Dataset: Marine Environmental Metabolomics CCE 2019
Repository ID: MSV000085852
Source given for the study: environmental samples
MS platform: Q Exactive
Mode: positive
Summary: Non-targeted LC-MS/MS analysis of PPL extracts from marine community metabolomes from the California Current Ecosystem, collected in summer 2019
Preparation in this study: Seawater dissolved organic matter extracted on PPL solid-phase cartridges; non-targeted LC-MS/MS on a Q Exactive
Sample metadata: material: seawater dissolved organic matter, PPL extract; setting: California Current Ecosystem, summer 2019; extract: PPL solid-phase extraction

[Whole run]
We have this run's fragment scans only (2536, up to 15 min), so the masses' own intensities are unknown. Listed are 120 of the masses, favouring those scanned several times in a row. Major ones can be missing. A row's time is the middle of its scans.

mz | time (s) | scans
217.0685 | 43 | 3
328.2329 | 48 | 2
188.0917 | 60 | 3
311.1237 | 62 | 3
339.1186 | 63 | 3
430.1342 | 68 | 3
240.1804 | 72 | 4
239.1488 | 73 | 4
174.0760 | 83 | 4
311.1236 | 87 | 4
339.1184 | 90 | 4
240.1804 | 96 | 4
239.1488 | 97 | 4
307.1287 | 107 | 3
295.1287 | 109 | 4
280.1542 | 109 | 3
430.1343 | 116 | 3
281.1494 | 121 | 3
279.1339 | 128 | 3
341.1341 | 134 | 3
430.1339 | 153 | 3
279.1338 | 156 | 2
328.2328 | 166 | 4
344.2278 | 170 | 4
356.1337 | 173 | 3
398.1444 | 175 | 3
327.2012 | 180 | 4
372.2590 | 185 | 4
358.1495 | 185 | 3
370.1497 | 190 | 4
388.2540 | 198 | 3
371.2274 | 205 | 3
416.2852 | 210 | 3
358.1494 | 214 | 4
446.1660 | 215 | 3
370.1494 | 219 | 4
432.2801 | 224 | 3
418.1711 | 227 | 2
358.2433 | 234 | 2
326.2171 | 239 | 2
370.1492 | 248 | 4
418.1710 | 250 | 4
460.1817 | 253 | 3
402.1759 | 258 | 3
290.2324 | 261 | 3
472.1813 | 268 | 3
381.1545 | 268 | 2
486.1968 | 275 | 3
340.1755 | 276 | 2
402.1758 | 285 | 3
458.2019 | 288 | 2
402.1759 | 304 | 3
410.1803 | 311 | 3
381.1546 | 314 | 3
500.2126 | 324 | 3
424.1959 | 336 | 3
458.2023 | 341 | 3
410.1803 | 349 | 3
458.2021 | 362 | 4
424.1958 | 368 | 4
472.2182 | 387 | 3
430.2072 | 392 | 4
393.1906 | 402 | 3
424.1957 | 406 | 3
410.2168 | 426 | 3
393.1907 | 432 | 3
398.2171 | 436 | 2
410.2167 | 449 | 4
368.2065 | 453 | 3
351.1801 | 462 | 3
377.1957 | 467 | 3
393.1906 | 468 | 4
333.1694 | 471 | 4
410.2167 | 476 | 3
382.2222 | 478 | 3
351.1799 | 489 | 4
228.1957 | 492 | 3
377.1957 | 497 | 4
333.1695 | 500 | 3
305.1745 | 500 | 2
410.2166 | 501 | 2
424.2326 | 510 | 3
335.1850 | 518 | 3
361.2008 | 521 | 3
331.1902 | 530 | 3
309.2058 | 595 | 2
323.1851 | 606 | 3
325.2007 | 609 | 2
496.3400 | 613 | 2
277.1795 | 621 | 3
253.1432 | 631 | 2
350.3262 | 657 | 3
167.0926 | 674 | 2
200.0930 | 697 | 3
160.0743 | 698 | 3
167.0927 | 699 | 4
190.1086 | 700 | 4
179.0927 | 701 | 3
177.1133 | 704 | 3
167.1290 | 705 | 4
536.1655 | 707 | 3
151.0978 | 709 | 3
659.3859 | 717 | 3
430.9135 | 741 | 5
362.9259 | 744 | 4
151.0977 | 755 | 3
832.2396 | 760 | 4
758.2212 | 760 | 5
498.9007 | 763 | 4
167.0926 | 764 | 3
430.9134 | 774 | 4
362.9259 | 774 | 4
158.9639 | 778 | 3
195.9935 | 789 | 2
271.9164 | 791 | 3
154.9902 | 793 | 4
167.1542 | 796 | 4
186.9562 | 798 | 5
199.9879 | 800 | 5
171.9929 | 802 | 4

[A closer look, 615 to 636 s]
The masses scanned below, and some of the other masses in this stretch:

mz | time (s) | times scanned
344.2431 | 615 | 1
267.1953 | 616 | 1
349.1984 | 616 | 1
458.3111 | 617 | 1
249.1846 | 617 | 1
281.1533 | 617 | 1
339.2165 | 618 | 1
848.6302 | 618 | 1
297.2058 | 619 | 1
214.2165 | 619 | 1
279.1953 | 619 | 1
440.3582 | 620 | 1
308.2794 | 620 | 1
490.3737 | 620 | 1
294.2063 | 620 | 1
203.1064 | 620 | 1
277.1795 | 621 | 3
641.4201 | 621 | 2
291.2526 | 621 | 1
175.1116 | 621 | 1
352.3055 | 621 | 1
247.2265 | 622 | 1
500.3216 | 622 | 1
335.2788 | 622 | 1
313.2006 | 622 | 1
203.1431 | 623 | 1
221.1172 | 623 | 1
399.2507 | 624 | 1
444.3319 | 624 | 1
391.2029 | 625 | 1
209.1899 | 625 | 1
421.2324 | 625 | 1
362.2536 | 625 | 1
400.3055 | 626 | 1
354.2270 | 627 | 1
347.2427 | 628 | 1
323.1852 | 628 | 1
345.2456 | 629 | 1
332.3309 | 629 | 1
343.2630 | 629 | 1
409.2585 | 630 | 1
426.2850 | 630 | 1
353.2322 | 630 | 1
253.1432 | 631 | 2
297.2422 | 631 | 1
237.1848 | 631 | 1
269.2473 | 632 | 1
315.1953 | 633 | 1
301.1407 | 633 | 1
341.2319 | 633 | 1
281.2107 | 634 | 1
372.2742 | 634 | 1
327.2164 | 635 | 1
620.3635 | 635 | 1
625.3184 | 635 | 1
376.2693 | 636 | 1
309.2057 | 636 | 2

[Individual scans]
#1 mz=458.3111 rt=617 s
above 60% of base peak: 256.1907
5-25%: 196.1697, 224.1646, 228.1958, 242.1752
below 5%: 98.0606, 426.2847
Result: Best ion formula, uncertain: C24H44NO7+. Confidence 0.75.
Assigned peaks:
- 196.1697 C12H22NO+
- 224.1646 C13H22NO2+
- 228.1958 C13H26NO2+
- 242.1752 C13H24NO3+
- 256.1907 C14H26NO3+

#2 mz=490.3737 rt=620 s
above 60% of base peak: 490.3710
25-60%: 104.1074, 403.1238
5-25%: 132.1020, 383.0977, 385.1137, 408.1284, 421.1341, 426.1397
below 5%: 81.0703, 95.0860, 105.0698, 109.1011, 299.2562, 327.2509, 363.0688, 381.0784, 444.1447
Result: By mass alone: 132.1020 C6H14NO2+, 109.1011 C8H13+, 104.1074 C5H14NO+, 95.0860 C7H11+, 81.0703 C6H9+. Commonly read as 104.1074 (choline), though other structures fit.

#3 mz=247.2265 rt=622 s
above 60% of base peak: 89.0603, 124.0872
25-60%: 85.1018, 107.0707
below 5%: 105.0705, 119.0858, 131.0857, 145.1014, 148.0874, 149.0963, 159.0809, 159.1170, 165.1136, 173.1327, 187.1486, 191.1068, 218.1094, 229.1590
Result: C14H31O3+; most likely C14H30O3 as [M+H]+. No structure assigned. Confidence 0.87.
Assigned peaks:
- 85.1018 C6H13+
- 107.0707 C4H11O3+

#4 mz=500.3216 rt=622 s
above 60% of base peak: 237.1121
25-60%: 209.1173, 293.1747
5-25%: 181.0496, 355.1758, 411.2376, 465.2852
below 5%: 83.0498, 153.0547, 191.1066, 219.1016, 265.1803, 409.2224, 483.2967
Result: Best ion formula, uncertain: C26H46NO8+. Confidence 0.69.
Assigned peaks:
- 83.0498 C5H7O+
- 181.0496 C9H9O4+
- 191.1066 C12H15O2+
- 209.1173 C12H17O3+
- 237.1121 C13H17O4+
- 293.1747 C17H25O4+
- 355.1758 C18H27O7+
- 411.2376 C22H35O7+ (loss of C4H11NO)
- 465.2852 C26H41O7+ (loss of H2O + NH3)
- 483.2967 C26H43O8+ (loss of NH3)

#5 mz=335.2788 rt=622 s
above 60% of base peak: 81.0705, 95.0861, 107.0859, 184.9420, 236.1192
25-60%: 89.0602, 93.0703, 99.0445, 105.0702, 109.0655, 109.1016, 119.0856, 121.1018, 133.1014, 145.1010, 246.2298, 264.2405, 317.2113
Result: C18H39O5+; most likely C18H38O5 as [M+H]+. No structure assigned. Confidence 0.92. Likely class: Organooxygen compounds. This scan alone may not settle the call.
Assigned peaks:
- 81.0705 C6H9+
- 93.0703 C7H9+
- 95.0861 C7H11+
- 99.0445 C5H7O2+
- 105.0702 C8H9+
- 107.0859 C8H11+
- 109.0655 C7H9O+
- 109.1016 C8H13+
- 119.0856 C9H11+
- 121.1018 C9H13+
- 133.1014 C10H13+
- 145.1010 C11H13+
Structure candidates for C18H38O5 [M+H]+, most likely first:
- 2-[2-[2-(2-decoxyethoxy)ethoxy]ethoxy]ethanol, CCCCCCCCCCOCCOCCOCCOCCO, p=16%
- not listed, p=84%

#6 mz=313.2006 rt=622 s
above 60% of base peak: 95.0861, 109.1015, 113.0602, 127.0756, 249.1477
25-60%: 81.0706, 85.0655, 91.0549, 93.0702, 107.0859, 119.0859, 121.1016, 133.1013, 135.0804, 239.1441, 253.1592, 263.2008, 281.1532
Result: Best ion formula, uncertain: C17H29O5+. Confidence 0.85. Likely class: Prenol lipids.
Assigned peaks:
- 81.0706 C6H9+
- 85.0655 C5H9O+
- 91.0549 C7H7+
- 93.0702 C7H9+
- 95.0861 C7H11+
- 107.0859 C8H11+
- 109.1015 C8H13+
- 113.0602 C6H9O2+
- 119.0859 C9H11+
- 121.1016 C9H13+
- 127.0756 C7H11O2+
- 133.1013 C10H13+
- 135.0804 C9H11O+

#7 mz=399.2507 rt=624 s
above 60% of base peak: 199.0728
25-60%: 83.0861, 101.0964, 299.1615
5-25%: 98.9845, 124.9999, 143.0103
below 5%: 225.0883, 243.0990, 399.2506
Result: The ion is C18H40O7P+. Confidence 1.00. Likely class: Organic phosphoric acids and derivatives.
Assigned peaks:
- 83.0861 C6H11+
- 98.9845 H4O4P+
- 101.0964 C6H13O+
- 124.9999 C2H6O4P+
- 143.0103 C2H8O5P+
- 199.0728 C6H16O5P+
- 399.2506 precursor

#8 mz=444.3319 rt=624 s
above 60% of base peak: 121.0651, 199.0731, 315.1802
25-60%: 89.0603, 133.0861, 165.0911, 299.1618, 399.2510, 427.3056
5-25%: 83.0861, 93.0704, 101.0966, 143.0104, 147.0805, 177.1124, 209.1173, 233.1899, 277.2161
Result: [M+NH4]+ of C24H42O6; a weak lead is CC(C)(C)CC(C)(C)c1ccc(OCCOCCOCCOCCOCCO)cc1 or something close to it. Confidence 0.52. Likely class: Benzene and substituted derivatives.
Assigned peaks:
- 83.0861 C6H11+
- 93.0704 C7H9+
- 101.0966 C6H13O+
- 121.0651 C8H9O+
- 147.0805 C10H11O+
- 165.0911 C10H13O2+
- 209.1173 C12H17O3+
- 233.1899 C16H25O+
- 315.1802 C16H27O6+
- 427.3056 C24H43O6+ (loss of NH3)
Structure candidates for C24H42O6 [M+NH4]+, most likely first:
- CC(C)(C)CC(C)(C)c1ccc(OCCOCCOCCOCCOCCO)cc1, p=35%
- not listed, p=65%

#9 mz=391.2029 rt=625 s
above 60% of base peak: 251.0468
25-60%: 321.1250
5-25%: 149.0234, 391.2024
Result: C22H32O4P+; most likely C22H31O4P as [M+H]+. No structure assigned. Confidence 0.99. Likely class: Organic phosphoric acids and derivatives.
Assigned peaks:
- 251.0468 C12H12O4P+
- 321.1250 C17H22O4P+ (loss of C5H10)
- 391.2024 precursor
Structure candidates for C22H31O4P [M+H]+, most likely first:
- bis[4-(2-methylbutan-2-yl)phenyl] hydrogen phosphate, CCC(C)(C)c1ccc(OP(=O)(O)Oc2ccc(C(C)(C)CC)cc2)cc1, p=11%
- not listed, p=89%

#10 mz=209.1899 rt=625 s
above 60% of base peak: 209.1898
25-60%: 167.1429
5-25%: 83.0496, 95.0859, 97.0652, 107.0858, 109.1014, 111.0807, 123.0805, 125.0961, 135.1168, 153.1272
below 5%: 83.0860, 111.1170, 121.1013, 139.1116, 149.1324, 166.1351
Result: The ion is C14H25O+. Confidence 1.00.
Assigned peaks:
- 83.0496 C5H7O+
- 83.0860 C6H11+
- 95.0859 C7H11+
- 97.0652 C6H9O+
- 107.0858 C8H11+
- 109.1014 C8H13+
- 111.0807 C7H11O+ (loss of C7H14)
- 111.1170 C8H15+ (loss of C6H10O)
- 121.1013 C9H13+ (loss of C5H12O)
- 123.0805 C8H11O+ (loss of C6H14)
- 125.0961 C8H13O+ (loss of C6H12)
- 135.1168 C10H15+ (loss of C4H10O)
- 139.1116 C9H15O+ (loss of C5H10)
- 149.1324 C11H17+ (loss of C3H8O)
- 153.1272 C10H17O+ (loss of C4H8)
- 167.1429 C11H19O+ (loss of C3H6)
- 209.1898 precursor

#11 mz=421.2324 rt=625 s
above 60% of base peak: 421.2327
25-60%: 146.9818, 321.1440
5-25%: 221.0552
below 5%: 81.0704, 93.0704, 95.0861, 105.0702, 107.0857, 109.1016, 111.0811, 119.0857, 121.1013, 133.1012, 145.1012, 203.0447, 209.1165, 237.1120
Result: [M+Na]+ of C18H39O7P, probably Tri(butoxyethyl)phosphate, CCCCOCCOP(=O)(OCCOCCCC)OCCOCCCC. Confidence 0.78. Likely class: Organic phosphoric acids and derivatives.
Assigned peaks:
- 81.0704 C6H9+
- 93.0704 C7H9+
- 95.0861 C7H11+
- 105.0702 C8H9+
- 107.0857 C8H11+
- 109.1016 C8H13+
- 111.0811 C7H11O+
- 119.0857 C9H11+
- 121.1013 C9H13+
- 133.1012 C10H13+
- 145.1012 C11H13+
- 146.9818 C2H5NaO4P+
- 203.0447 C6H13NaO4P+
- 221.0552 C6H15NaO5P+
- 321.1440 C12H27NaO6P+
- 421.2327 precursor
Structure candidates for C18H39O7P [M+Na]+, most likely first:
- Tri(butoxyethyl)phosphate, CCCCOCCOP(=O)(OCCOCCCC)OCCOCCCC, p=82%
- tris[2-(2-methylpropoxy)ethyl] phosphate, CC(C)COCCOP(=O)(OCCOCC(C)C)OCCOCC(C)C, p=4%
- not listed, p=14%

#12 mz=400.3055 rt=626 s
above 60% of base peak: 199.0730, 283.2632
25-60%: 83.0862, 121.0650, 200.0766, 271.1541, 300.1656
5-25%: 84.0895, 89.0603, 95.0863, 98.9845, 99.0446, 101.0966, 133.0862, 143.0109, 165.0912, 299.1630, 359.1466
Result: C22H42NO5+; most likely C22H38O5 as [M+NH4]+. No structure assigned. Confidence 0.94. Likely class: Benzene and substituted derivatives.
Assigned peaks:
- 83.0862 C6H11+
- 95.0863 C7H11+
- 99.0446 C5H7O2+
- 101.0966 C6H13O+
- 121.0650 C8H9O+
- 165.0912 C10H13O2+
- 271.1541 C14H23O5+
- 283.2632 C18H35O2+
Structure candidates for C22H38O5 [M+NH4]+, most likely first:
- Triton X-45(n=4), CC(C)(C)CC(C)(C)c1ccc(OCCOCCOCCOCCO)cc1, p=44%
- not listed, p=56%

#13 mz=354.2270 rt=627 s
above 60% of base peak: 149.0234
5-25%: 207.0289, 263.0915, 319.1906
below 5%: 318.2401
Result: Best ion formula, uncertain: C19H32NO5+. Another ion of the same compound would help confirm this. Confidence 0.80.
Assigned peaks:
- 149.0234 C8H5O3+
- 319.1906 C19H27O4+ (loss of H2O + NH3)

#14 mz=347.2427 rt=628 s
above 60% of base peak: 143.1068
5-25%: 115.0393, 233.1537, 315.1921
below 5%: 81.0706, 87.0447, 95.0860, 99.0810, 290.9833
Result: [M+H]+ of C18H34O6; best candidate, uncertain: 2-[2-(2-hexanoyloxyethoxy)ethoxy]ethyl hexanoate, CCCCCC(=O)OCCOCCOCCOC(=O)CCCCC. Confidence 0.70.
Assigned peaks:
- 115.0393 C5H7O3+
- 143.1068 C8H15O2+
- 233.1537 C15H21O2+
Structure candidates for C18H34O6 [M+H]+, most likely first:
- 2-[2-(2-hexanoyloxyethoxy)ethoxy]ethyl hexanoate, CCCCCC(=O)OCCOCCOCCOC(=O)CCCCC, p=70%
- not listed, p=30%

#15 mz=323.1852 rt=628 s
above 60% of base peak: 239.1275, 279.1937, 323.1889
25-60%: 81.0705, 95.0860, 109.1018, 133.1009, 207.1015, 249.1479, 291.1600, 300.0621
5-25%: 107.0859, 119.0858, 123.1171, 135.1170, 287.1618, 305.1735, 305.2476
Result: Precursor loses CH4O to 291.1600. By mass alone: 135.1170 C10H15+, 123.1171 C9H15+, 119.0858 C9H11+, 109.1018 C8H13+, 107.0859 C8H11+, 95.0860 C7H11+, 81.0705 C6H9+.

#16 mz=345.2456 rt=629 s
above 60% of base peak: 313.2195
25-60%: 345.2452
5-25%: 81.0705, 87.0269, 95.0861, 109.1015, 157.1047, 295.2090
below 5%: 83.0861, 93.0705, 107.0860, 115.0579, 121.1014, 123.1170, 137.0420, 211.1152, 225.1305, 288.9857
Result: Tentative formulas, best first: C19H37O3S+, score 0.88. Under C19H37O3S+: fragment formulas: 313.2195 C18H33O2S+, 295.2090 C18H31OS+, 157.1047 C9H17S+, 115.0579 C6H11S+, 109.1015 C8H13+, 95.0861 C7H11+, 87.0269 C4H7S+, 81.0705 C6H9+. Precursor loses CH4O to 313.2195.

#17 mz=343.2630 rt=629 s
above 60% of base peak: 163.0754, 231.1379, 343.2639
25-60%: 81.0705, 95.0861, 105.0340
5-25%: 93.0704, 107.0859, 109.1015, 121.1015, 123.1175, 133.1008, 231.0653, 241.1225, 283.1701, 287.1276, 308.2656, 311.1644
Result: The ion is C23H35O2+. Confidence 0.98.
Assigned peaks:
- 81.0705 C6H9+
- 93.0704 C7H9+
- 95.0861 C7H11+
- 105.0340 C7H5O+
- 107.0859 C8H11+
- 109.1015 C8H13+
- 121.1015 C9H13+
- 123.1175 C9H15+
- 133.1008 C10H13+
- 163.0754 C10H11O2+
- 231.1379 C15H19O2+
- 343.2639 precursor

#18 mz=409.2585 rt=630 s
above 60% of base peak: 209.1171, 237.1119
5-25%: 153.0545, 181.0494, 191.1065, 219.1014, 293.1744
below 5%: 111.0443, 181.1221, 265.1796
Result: C23H37O6+; most likely C23H36O6 as [M+H]+. No structure assigned. Confidence 0.85.
Assigned peaks:
- 153.0545 C8H9O3+
- 181.0494 C9H9O4+
- 191.1065 C12H15O2+
- 209.1171 C12H17O3+
- 219.1014 C13H15O3+
- 237.1119 C13H17O4+

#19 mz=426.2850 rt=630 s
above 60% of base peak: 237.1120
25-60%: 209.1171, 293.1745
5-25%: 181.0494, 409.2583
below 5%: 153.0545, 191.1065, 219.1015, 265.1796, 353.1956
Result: Appears at about the same time as scan 18, and the two masses fit one molecule, C23H36O6, as [M+H]+ there and [M+NH4]+ here. That would make the ion C23H40NO6+.
Assigned peaks:
- 153.0545 C8H9O3+
- 181.0494 C9H9O4+
- 191.1065 C12H15O2+
- 209.1171 C12H17O3+
- 219.1015 C13H15O3+
- 237.1120 C13H17O4+
- 293.1745 C17H25O4+
- 409.2583 C23H37O6+ (loss of NH3)

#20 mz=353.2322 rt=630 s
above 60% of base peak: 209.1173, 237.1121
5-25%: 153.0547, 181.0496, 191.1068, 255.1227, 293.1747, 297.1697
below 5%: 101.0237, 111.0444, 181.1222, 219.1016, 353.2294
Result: Best ion formula, uncertain: C20H33O5+. Confidence 0.83.
Assigned peaks:
- 111.0444 C6H7O2+
- 153.0547 C8H9O3+
- 181.0496 C9H9O4+
- 191.1068 C12H15O2+
- 209.1173 C12H17O3+
- 237.1121 C13H17O4+
- 255.1227 C13H19O5+ (loss of C7H14)
- 293.1747 C17H25O4+ (loss of C3H8O)
- 297.1697 C16H25O5+ (loss of C4H8)
- 353.2294 precursor

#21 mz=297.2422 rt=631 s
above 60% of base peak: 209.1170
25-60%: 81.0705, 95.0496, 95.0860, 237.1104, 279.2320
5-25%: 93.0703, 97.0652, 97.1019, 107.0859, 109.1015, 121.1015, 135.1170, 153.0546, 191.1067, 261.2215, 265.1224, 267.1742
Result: The ion is C18H33O3+. Confidence 1.00.
Assigned peaks:
- 81.0705 C6H9+
- 93.0703 C7H9+
- 95.0496 C6H7O+
- 95.0860 C7H11+
- 97.0652 C6H9O+
- 97.1019 C7H13+
- 107.0859 C8H11+
- 109.1015 C8H13+
- 121.1015 C9H13+
- 135.1170 C10H15+
- 261.2215 C18H29O+ (loss of 2 H2O)
- 279.2320 C18H31O2+ (loss of H2O)

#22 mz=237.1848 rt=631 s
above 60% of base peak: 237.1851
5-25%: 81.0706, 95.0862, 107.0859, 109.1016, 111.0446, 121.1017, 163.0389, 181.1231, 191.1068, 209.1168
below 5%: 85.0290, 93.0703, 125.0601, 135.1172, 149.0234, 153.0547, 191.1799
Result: The ion is C15H25O2+. Confidence 1.00.
Assigned peaks:
- 81.0706 C6H9+
- 85.0290 C4H5O2+
- 93.0703 C7H9+
- 95.0862 C7H11+
- 107.0859 C8H11+
- 109.1016 C8H13+
- 111.0446 C6H7O2+
- 121.1017 C9H13+
- 125.0601 C7H9O2+
- 135.1172 C10H15+
- 181.1231 C11H17O2+ (loss of C4H8)
- 191.1799 C14H23+ (loss of CH2O2)
- 237.1851 precursor

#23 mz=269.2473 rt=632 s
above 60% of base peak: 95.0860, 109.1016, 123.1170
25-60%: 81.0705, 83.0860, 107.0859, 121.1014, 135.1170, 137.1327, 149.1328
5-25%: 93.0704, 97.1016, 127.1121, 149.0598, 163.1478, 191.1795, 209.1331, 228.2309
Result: C17H33O2+; most likely C17H32O2 as [M+H]+. No structure assigned. Confidence 0.89.
Assigned peaks:
- 81.0705 C6H9+
- 83.0860 C6H11+
- 93.0704 C7H9+
- 95.0860 C7H11+
- 97.1016 C7H13+
- 107.0859 C8H11+
- 109.1016 C8H13+
- 121.1014 C9H13+
- 123.1170 C9H15+
- 127.1121 C8H15O+
- 135.1170 C10H15+
- 137.1327 C10H17+
- 191.1795 C14H23+

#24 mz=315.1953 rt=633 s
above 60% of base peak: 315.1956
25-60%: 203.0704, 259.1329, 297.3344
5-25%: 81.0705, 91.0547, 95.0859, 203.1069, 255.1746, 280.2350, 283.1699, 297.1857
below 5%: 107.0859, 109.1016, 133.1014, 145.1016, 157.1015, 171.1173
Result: C20H27O3+; most likely C20H26O3 as [M+H]+. No structure assigned. Confidence 0.84.
Assigned peaks:
- 81.0705 C6H9+
- 91.0547 C7H7+
- 95.0859 C7H11+
- 107.0859 C8H11+
- 109.1016 C8H13+
- 133.1014 C10H13+
- 145.1016 C11H13+
- 157.1015 C12H13+
- 171.1173 C13H15+
- 203.0704 C12H11O3+
- 203.1069 C13H15O2+
- 255.1746 C18H23O+ (loss of C2H4O2)
- 259.1329 C16H19O3+ (loss of C4H8)
- 283.1699 C19H23O2+ (loss of CH4O)
- 297.1857 C20H25O2+ (loss of H2O)
- 315.1956 precursor

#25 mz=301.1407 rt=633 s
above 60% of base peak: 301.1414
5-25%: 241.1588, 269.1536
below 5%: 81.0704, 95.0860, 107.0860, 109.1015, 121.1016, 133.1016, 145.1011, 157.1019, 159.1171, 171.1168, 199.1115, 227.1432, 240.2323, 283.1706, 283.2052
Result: C16H22NaO4+; most likely C16H22O4 as [M+Na]+. No structure assigned. Confidence 0.89.
Assigned peaks:
- 81.0704 C6H9+
- 95.0860 C7H11+
- 107.0860 C8H11+
- 109.1015 C8H13+
- 121.1016 C9H13+
- 133.1016 C10H13+
- 145.1011 C11H13+
- 157.1019 C12H13+
- 159.1171 C12H15+
- 171.1168 C13H15+
- 199.1115 C14H15O+
- 227.1432 C16H19O+
- 301.1414 precursor

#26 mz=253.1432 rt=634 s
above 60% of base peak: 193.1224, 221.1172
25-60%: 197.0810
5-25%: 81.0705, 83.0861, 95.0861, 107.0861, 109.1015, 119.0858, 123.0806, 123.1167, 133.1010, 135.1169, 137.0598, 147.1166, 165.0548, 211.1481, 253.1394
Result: C14H21O4+; most likely C14H20O4 as [M+H]+. No structure assigned. Confidence 0.93.
Assigned peaks:
- 81.0705 C6H9+
- 83.0861 C6H11+
- 95.0861 C7H11+
- 107.0861 C8H11+
- 109.1015 C8H13+
- 119.0858 C9H11+
- 123.0806 C8H11O+
- 123.1167 C9H15+
- 133.1010 C10H13+
- 135.1169 C10H15+
- 137.0598 C8H9O2+
- 147.1166 C11H15+
- 165.0548 C9H9O3+ (loss of C5H12O)
- 193.1224 C12H17O2+ (loss of C2H4O2)
- 197.0810 C10H13O4+ (loss of C4H8)
- 221.1172 C13H17O3+ (loss of CH4O)
Structure candidates for C14H20O4 [M+H]+, most likely first:
- COC(=O)CCC(=O)C1=C(C)C(=O)CCC1(C)C (in silico), p=9%
- COC(=O)C1(C)CC2C(=O)CC1(C)C(=O)C2(C)C, p=7%
- not listed, p=84%

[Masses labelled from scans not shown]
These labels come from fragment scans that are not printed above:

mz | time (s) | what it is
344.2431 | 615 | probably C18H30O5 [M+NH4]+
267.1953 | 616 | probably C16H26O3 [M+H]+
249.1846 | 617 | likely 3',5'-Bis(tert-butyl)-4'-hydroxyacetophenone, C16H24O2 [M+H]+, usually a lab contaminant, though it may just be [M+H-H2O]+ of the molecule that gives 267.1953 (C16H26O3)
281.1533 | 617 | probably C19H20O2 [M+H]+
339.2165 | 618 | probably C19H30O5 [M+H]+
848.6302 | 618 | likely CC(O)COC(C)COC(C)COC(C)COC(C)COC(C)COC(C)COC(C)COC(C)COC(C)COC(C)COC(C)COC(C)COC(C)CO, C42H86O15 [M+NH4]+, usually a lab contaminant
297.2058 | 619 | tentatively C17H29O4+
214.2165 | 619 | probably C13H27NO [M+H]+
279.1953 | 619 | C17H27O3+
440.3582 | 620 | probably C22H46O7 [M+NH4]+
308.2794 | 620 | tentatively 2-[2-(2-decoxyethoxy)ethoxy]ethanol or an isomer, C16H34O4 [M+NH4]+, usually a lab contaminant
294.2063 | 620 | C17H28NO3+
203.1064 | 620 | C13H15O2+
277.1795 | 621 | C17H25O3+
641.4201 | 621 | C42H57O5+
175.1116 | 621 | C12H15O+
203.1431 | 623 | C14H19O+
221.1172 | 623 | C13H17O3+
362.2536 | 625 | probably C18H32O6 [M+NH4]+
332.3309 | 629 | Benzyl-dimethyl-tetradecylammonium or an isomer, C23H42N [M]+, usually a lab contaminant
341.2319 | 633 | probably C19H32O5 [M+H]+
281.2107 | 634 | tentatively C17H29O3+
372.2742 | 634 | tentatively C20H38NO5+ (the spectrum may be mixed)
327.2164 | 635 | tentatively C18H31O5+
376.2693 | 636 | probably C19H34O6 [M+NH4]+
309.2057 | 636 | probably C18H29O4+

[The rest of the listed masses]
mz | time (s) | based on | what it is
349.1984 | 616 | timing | probably [M+Na]+ of the molecule that gives 344.2431 (C18H30O5)
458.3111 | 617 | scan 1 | tentatively C24H44NO7+
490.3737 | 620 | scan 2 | unknown
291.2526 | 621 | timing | probably [M+H]+ of the molecule that gives 308.2794 (tentatively 2-[2-(2-decoxyethoxy)ethoxy]ethanol or an isomer), usually a lab contaminant
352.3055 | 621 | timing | probably [M+NH4]+ of the molecule that gives 335.2788 (C18H38O5)
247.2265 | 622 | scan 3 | probably C14H30O3 [M+H]+
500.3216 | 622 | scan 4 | tentatively C26H46NO8+
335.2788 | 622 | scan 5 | probably C18H38O5 [M+H]+
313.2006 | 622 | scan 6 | tentatively C17H29O5+
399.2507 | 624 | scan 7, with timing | probably [M+H]+ of the molecule that gives 421.2324 (likely Tri(butoxyethyl)phosphate), usually a lab contaminant
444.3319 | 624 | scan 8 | tentatively CC(C)(C)CC(C)(C)c1ccc(OCCOCCOCCOCCOCCO)cc1 or an isomer, C24H42O6 [M+NH4]+, usually a lab contaminant
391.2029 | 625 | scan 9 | probably C22H31O4P [M+H]+
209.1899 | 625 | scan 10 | C14H25O+
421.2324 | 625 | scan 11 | likely Tri(butoxyethyl)phosphate, C18H39O7P [M+Na]+, usually a lab contaminant
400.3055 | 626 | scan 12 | probably C22H38O5 [M+NH4]+
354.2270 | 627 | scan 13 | tentatively C19H32NO5+
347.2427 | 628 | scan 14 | tentatively 2-[2-(2-hexanoyloxyethoxy)ethoxy]ethyl hexanoate, C18H34O6 [M+H]+, usually a lab contaminant
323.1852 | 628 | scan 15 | unknown
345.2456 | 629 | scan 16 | unknown
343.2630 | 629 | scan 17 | C23H35O2+
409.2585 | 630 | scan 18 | probably C23H36O6 [M+H]+
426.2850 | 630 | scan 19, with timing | probably [M+NH4]+ of the molecule that gives 409.2585 (C23H36O6)
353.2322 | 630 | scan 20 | tentatively C20H33O5+
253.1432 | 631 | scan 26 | probably C14H20O4 [M+H]+
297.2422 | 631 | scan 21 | C18H33O3+
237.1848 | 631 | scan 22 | C15H25O2+
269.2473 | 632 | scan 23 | probably C17H32O2 [M+H]+
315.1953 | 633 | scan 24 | probably C20H26O3 [M+H]+
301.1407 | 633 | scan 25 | probably C16H22O4 [M+Na]+
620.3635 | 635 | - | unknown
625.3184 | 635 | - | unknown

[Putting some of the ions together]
- At 615 s, 2 masses probably come from one molecule, C18H30O5: 344.2431 [M+NH4]+ and 349.1984 [M+Na]+.
- At 620 s, 2 masses probably come from one molecule, tentatively 2-[2-(2-decoxyethoxy)ethoxy]ethanol or an isomer (C16H34O4), usually a lab contaminant: 308.2794 [M+NH4]+ and 291.2526 [M+H]+.
- At 622 s, 2 masses probably come from one molecule, C18H38O5: 335.2788 [M+H]+ and 352.3055 [M+NH4]+.
- At 625 s, 2 masses probably come from one molecule, likely Tri(butoxyethyl)phosphate (C18H39O7P), usually a lab contaminant: 421.2324 [M+Na]+ and 399.2507 [M+H]+.
- At 630 s, 2 masses probably come from one molecule, C23H36O6: 409.2585 [M+H]+ and 426.2850 [M+NH4]+.